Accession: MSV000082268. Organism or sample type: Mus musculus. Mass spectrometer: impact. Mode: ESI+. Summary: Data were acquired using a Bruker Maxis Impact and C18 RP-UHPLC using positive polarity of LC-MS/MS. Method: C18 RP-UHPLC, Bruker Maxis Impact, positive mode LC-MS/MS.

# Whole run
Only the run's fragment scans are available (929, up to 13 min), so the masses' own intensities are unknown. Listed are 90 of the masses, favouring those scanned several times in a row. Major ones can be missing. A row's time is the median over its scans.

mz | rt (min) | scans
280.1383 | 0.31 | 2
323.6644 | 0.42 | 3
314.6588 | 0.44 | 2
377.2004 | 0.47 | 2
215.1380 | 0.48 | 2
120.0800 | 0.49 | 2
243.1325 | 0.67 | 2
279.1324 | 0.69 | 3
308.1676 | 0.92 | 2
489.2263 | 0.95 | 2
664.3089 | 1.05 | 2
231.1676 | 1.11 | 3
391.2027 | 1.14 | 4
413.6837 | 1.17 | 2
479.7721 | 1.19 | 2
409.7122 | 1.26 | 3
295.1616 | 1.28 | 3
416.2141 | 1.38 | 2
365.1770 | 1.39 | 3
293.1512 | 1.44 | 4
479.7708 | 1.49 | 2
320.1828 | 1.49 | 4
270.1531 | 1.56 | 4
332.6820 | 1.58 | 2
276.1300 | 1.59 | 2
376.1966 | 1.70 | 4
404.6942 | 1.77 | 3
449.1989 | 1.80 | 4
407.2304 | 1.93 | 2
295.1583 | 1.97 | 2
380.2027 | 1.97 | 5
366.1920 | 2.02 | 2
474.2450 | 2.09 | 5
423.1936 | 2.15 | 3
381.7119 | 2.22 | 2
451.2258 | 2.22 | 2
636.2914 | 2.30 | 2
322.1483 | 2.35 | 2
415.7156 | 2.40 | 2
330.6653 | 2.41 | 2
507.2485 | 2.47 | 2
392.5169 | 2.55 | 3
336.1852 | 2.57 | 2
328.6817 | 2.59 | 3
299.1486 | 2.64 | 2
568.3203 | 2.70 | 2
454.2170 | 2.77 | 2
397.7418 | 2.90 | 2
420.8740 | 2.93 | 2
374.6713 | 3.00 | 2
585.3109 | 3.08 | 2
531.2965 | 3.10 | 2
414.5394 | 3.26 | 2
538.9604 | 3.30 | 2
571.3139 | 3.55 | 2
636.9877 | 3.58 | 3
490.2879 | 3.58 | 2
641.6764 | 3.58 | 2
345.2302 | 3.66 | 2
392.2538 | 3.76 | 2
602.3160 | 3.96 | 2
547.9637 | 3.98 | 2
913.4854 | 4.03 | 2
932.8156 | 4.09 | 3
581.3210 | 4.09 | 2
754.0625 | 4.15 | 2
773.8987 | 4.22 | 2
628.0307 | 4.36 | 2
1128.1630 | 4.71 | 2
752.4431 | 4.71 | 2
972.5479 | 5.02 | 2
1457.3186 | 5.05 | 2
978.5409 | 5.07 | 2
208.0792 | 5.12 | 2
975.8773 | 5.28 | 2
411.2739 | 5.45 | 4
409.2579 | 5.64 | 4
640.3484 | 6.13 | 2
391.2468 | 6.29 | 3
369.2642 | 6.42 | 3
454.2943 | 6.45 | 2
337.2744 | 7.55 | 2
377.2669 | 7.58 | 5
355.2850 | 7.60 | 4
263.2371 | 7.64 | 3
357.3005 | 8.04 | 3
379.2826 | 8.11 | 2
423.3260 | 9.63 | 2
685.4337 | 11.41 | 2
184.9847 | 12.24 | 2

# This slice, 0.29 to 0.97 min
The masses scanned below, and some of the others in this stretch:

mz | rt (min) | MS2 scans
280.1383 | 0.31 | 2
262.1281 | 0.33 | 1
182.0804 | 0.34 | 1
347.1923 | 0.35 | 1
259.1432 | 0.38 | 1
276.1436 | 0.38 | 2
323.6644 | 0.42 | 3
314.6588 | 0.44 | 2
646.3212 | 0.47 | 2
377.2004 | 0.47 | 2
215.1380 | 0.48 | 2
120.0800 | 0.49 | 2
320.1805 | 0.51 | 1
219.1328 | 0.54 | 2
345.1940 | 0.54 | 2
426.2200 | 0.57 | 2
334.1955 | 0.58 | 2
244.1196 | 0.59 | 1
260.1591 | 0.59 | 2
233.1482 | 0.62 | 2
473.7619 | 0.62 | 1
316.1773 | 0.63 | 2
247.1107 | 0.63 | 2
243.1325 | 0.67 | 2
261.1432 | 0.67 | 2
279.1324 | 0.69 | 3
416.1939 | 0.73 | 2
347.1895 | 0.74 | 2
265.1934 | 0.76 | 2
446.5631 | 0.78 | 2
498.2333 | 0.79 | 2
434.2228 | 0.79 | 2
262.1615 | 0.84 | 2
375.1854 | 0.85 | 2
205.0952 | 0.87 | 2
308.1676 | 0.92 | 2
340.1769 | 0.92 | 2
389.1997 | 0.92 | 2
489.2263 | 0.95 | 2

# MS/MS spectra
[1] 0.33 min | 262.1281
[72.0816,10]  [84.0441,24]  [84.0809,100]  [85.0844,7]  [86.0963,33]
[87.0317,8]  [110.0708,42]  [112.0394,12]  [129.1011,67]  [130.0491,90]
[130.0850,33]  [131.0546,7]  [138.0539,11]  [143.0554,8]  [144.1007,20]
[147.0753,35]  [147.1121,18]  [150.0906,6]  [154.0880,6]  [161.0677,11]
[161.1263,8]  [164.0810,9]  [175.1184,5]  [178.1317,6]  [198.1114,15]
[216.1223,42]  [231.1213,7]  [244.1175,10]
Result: C11H20NO6+; most likely C11H19NO6 as [M+H]+. No structure assigned. Estimated probability 0.85.
Annotated peaks: 72.0816 C4H10N+; 84.0441 C4H6NO+; 84.0809 C5H10N+; 86.0963 C5H12N+; 112.0394 C5H6NO2+; 130.0491 C5H8NO3+; 130.0850 C6H12NO2+; 138.0539 C7H8NO2+; 144.1007 C7H14NO2+; 150.0906 C9H12NO+; 198.1114 C10H16NO3+ (CH2O2 + H2O lost); 216.1223 C10H18NO4+ (CH2O2 lost); 244.1175 C11H18NO5+ (H2O lost)

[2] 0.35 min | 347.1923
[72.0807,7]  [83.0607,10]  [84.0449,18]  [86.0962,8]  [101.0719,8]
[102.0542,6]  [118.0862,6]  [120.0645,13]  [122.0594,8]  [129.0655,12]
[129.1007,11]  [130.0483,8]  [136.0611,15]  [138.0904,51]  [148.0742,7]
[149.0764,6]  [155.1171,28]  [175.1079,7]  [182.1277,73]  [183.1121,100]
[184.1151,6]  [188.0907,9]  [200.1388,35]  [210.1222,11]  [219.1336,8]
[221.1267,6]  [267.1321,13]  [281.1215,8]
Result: Tentatively Gln-Val-Thr, CC(C)C(NC(=O)C(N)CCC(N)=O)C(=O)NC(C(=O)O)C(C)O or a related isomer (C14H26N4O6, [M+H]+). Estimated probability 0.54.
Annotated peaks: 72.0807 C4H10N+; 83.0607 C4H7N2+; 84.0449 C4H6NO+; 86.0962 C5H12N+; 101.0719 C4H9N2O+; 102.0542 C4H8NO2+; 118.0862 C5H12NO2+; 120.0645 C4H10NO3+; 122.0594 C7H8NO+; 129.0655 C5H9N2O2+; 136.0611 C4H10NO4+; 138.0904 C8H12NO+; 155.1171 C8H15N2O+; 175.1079 C7H15N2O3+; 182.1277 C9H16N3O+; 183.1121 C9H15N2O2+; 188.0907 C8H14NO4+; 200.1388 C9H18N3O2+; 210.1222 C10H16N3O2+; 219.1336 C9H19N2O4+

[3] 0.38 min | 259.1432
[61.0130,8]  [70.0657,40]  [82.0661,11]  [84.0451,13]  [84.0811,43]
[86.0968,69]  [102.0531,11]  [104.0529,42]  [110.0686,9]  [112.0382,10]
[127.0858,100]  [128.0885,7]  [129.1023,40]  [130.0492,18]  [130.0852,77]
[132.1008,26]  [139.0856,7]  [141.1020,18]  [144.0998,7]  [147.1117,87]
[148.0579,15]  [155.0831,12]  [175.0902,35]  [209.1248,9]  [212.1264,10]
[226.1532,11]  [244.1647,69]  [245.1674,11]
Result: Fragments with one fitting formula: 86.0968 C5H12N+, 84.0811 C5H10N+, 84.0451 C4H6NO+, 82.0661 C5H8N+, 70.0657 C4H8N+. Often a marker: 86.0968 (leucine or isoleucine immonium), 84.0811 (lysine or pipecolate immonium), 70.0657 (proline immonium); isomers are possible. Tentative formulas, best first: C15H19N2O2+ 0.16.

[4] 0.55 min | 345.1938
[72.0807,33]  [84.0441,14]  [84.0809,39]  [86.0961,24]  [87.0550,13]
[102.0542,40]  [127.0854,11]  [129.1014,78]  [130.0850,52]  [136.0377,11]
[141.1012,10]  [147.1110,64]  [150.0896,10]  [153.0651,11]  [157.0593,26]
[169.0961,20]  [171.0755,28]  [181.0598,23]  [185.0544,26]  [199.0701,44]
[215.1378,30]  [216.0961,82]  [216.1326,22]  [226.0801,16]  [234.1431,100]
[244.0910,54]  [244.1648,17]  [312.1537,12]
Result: Fragments with one fitting formula: 102.0542 C4H8NO2+, 87.0550 C3H7N2O+, 86.0961 C5H12N+, 84.0809 C5H10N+, 72.0807 C4H10N+. Often a marker: 86.0961 (leucine or isoleucine immonium), 84.0809 (lysine or pipecolate immonium); isomers are possible.

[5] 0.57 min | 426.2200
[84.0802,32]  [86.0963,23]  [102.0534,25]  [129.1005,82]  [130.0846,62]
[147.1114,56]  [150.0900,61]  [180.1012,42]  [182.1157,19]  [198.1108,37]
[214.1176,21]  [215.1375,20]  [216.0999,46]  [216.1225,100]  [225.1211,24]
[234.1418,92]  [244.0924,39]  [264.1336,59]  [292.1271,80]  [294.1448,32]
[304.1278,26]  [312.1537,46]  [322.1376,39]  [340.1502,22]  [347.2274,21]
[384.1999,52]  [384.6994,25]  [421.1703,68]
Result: Fragments with one fitting formula: 147.1114 C6H15N2O2+, 102.0534 C4H8NO2+, 86.0963 C5H12N+, 84.0802 C5H10N+. Often a marker: 86.0963 (leucine or isoleucine immonium), 84.0802 (lysine or pipecolate immonium); isomers are possible.

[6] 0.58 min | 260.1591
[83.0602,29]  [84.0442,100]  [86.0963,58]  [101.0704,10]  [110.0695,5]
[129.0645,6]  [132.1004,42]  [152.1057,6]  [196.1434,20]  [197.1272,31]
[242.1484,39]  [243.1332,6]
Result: Tentatively Gln-Leu, CC(C)CC(NC(=O)C(N)CCC(N)=O)C(=O)O or a related isomer (C11H21N3O4, [M+H]+). Estimated probability 0.55.
Annotated peaks: 83.0602 C4H7N2+; 84.0442 C4H6NO+; 86.0963 C5H12N+; 101.0704 C4H9N2O+; 129.0645 C5H9N2O2+; 132.1004 C6H14NO2+; 152.1057 C9H14NO+; 196.1434 C10H18N3O+ (CH2O2 + H2O lost); 197.1272 C10H17N2O2+ (CH5NO2 lost); 242.1484 C11H20N3O3+ (H2O lost); 243.1332 C11H19N2O4+ (NH3 lost)

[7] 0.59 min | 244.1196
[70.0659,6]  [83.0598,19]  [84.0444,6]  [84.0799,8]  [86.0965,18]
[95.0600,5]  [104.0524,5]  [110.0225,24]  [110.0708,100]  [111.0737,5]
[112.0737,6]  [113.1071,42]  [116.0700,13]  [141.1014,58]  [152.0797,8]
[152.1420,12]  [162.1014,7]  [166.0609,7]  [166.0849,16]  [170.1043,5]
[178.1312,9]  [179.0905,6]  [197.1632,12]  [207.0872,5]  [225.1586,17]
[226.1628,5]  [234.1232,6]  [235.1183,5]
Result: Fragments with one fitting formula: 116.0700 C5H10NO2+, 113.1071 C6H13N2+, 86.0965 C5H12N+, 84.0799 C5H10N+, 70.0659 C4H8N+. Often a marker: 86.0965 (leucine or isoleucine immonium); isomers are possible. Tentative formulas, best first: C12H14N5O+ 0.46.

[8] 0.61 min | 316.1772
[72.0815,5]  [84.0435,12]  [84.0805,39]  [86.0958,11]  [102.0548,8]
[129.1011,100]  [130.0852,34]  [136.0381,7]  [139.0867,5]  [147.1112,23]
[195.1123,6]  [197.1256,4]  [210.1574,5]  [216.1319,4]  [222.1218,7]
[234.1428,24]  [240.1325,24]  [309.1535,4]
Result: Fragments with one fitting formula: 147.1112 C6H15N2O2+, 102.0548 C4H8NO2+, 86.0958 C5H12N+, 84.0805 C5H10N+. Often a marker: 84.0805 (lysine or pipecolate immonium); isomers are possible.

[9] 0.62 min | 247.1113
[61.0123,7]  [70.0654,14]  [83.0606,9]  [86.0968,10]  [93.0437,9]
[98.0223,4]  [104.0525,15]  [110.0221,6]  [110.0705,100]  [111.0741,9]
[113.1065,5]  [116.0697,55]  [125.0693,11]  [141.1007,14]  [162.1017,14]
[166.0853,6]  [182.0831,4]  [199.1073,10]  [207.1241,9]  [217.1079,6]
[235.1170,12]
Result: Best ion formula, uncertain: C10H19N2O3S+. Much of the strong signal is not assigned to this ion.

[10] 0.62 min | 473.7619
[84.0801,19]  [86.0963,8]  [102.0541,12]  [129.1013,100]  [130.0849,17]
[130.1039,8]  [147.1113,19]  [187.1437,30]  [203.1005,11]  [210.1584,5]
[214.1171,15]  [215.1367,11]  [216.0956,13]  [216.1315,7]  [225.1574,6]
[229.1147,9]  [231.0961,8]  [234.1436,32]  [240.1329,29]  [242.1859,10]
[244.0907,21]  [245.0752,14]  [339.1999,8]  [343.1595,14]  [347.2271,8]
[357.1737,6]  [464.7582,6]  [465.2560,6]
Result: Fragments with one fitting formula: 147.1113 C6H15N2O2+, 102.0541 C4H8NO2+, 86.0963 C5H12N+, 84.0801 C5H10N+. Often a marker: 84.0801 (lysine or pipecolate immonium); isomers are possible.

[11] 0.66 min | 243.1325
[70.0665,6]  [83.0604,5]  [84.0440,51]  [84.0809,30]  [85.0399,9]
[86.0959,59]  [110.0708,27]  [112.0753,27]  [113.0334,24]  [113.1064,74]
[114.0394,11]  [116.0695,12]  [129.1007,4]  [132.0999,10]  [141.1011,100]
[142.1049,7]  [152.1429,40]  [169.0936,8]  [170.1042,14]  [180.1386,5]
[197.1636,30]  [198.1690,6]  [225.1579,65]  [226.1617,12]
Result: Elutes with scan 6, and the two masses fit one molecule, C11H21N3O4, as [M+H]+ there and [M+H-NH3]+ here. That would make the ion C11H19N2O4+.
Annotated peaks: 70.0665 C4H8N+; 83.0604 C4H7N2+; 84.0440 C4H6NO+; 84.0809 C5H10N+; 85.0399 C3H5N2O+; 86.0959 C5H12N+; 112.0753 C6H10NO+; 113.0334 C4H5N2O2+; 113.1064 C6H13N2+; 116.0695 C5H10NO2+; 141.1011 C7H13N2O+; 152.1429 C10H18N+ (CHNO4 lost)

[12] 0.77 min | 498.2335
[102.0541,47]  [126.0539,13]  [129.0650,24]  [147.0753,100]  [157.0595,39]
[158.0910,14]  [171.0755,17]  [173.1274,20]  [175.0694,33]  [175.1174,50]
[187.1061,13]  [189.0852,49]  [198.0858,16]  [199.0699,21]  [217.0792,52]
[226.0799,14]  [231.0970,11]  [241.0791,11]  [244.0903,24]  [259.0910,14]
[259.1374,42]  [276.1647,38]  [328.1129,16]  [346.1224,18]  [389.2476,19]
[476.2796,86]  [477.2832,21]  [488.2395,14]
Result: Fragments with one fitting formula: 147.0753 C5H11N2O3+, 102.0541 C4H8NO2+.

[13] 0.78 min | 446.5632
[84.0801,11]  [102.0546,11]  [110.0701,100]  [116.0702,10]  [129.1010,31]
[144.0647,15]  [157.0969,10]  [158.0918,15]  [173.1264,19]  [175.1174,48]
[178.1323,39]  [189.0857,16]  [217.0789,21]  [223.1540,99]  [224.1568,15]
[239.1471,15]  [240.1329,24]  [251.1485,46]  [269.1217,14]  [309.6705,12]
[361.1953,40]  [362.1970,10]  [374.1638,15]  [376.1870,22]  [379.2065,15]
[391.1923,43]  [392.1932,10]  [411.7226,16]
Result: Fragments with one fitting formula: 116.0702 C5H10NO2+, 102.0546 C4H8NO2+, 84.0801 C5H10N+.

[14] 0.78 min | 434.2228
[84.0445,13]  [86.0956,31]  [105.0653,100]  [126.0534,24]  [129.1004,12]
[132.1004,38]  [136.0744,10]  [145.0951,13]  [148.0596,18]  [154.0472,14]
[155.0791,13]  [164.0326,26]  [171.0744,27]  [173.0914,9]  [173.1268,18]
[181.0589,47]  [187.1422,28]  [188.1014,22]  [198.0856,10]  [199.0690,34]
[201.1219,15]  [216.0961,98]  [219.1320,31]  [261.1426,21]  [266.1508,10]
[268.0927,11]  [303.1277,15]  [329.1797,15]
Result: C17H32N5O8+; most likely C17H31N5O8 as [M+H]+. No structure assigned. A better scan would help confirm this. Estimated probability 0.81.
Annotated peaks: 84.0445 C4H6NO+; 86.0956 C5H12N+; 105.0653 C3H9N2O2+; 148.0596 C5H10NO4+; 173.0914 C7H13N2O3+; 188.1014 C7H14N3O3+; 198.0856 C8H12N3O3+; 216.0961 C8H14N3O4+; 261.1426 C11H21N2O5+; 266.1508 C13H20N3O3+; 303.1277 C11H19N4O6+

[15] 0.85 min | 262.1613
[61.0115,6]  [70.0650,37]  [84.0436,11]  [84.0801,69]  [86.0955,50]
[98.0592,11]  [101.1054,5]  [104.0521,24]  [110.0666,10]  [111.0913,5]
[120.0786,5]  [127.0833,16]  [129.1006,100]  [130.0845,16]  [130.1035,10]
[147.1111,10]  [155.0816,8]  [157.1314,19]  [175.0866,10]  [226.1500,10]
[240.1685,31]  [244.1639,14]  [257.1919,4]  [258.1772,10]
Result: Fragments with one fitting formula: 86.0955 C5H12N+, 84.0801 C5H10N+, 70.0650 C4H8N+. Often a marker: 86.0955 (leucine or isoleucine immonium), 84.0801 (lysine or pipecolate immonium), 70.0650 (proline immonium); isomers are possible.

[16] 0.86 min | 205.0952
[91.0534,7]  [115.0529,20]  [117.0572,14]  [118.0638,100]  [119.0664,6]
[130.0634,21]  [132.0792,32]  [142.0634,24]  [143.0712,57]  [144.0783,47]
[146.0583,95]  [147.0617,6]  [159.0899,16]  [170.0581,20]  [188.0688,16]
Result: Losses from the precursor: NH3 to 188.0688, H2O + NH3 to 170.0581, CH2O2 to 159.0899, C2H5NO2 to 130.0634.

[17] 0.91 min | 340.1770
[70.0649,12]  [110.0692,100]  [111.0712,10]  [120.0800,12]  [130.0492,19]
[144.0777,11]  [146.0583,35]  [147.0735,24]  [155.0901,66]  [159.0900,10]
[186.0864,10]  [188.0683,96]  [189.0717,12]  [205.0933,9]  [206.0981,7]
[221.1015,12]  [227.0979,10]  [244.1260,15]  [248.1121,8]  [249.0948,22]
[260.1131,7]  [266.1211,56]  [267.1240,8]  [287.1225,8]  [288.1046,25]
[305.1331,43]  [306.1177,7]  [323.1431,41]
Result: Fragments with one fitting formula: 70.0649 C4H8N+.

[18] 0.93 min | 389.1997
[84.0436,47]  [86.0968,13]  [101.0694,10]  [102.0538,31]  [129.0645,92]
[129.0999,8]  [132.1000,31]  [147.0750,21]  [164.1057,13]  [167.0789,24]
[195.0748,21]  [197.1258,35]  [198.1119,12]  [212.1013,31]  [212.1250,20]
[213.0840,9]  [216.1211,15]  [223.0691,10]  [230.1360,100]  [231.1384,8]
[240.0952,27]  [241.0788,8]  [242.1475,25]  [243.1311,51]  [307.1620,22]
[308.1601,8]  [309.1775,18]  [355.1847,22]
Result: Fragments with one fitting formula: 147.0750 C5H11N2O3+, 102.0538 C4H8NO2+, 101.0694 C4H9N2O+, 86.0968 C5H12N+.

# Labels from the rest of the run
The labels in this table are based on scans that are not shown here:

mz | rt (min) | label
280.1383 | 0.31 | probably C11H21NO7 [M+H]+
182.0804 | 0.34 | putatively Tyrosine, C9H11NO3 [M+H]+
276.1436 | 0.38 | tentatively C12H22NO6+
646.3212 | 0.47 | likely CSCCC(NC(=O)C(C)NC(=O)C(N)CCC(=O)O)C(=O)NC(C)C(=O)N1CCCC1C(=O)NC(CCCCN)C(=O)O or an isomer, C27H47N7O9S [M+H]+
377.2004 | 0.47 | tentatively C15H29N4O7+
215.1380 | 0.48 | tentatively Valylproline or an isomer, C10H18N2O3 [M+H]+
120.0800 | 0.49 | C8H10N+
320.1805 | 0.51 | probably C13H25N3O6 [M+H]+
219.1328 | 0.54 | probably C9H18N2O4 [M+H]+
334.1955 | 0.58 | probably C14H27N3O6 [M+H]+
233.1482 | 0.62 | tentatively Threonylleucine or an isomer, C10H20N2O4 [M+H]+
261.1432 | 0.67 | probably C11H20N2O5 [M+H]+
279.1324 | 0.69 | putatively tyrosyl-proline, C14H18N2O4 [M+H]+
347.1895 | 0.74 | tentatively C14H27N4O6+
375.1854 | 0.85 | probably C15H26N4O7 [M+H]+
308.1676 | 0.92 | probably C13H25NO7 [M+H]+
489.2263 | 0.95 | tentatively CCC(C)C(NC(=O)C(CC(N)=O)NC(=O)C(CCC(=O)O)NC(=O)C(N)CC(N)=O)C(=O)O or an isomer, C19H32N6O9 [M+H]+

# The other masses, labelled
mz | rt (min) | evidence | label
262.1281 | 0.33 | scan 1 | probably C11H19NO6 [M+H]+
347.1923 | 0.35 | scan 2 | tentatively Gln-Val-Thr or an isomer, C14H26N4O6 [M+H]+
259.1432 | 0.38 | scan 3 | unknown
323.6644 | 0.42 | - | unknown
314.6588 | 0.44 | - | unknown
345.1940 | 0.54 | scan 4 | unknown
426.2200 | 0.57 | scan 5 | unknown
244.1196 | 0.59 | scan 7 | unknown
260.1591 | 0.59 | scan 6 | tentatively Gln-Leu or an isomer, C11H21N3O4 [M+H]+
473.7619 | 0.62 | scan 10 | unknown
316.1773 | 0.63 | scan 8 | unknown
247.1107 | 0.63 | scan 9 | tentatively C10H19N2O3S+ (the spectrum may be mixed)
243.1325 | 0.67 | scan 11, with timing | probably [M+H-NH3]+ of the molecule that gives 260.1591 (tentatively Gln-Leu or an isomer)
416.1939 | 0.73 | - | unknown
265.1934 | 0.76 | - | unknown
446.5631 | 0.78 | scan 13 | unknown
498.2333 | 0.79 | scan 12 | unknown
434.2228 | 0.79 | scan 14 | probably C17H31N5O8 [M+H]+
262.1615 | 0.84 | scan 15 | unknown
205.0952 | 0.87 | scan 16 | unknown
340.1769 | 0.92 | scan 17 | unknown
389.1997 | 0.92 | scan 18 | unknown

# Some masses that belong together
- At 0.59 min, 2 masses probably come from one molecule, tentatively Gln-Leu or an isomer (C11H21N3O4): 260.1591 [M+H]+ and 243.1325 [M+H-NH3]+.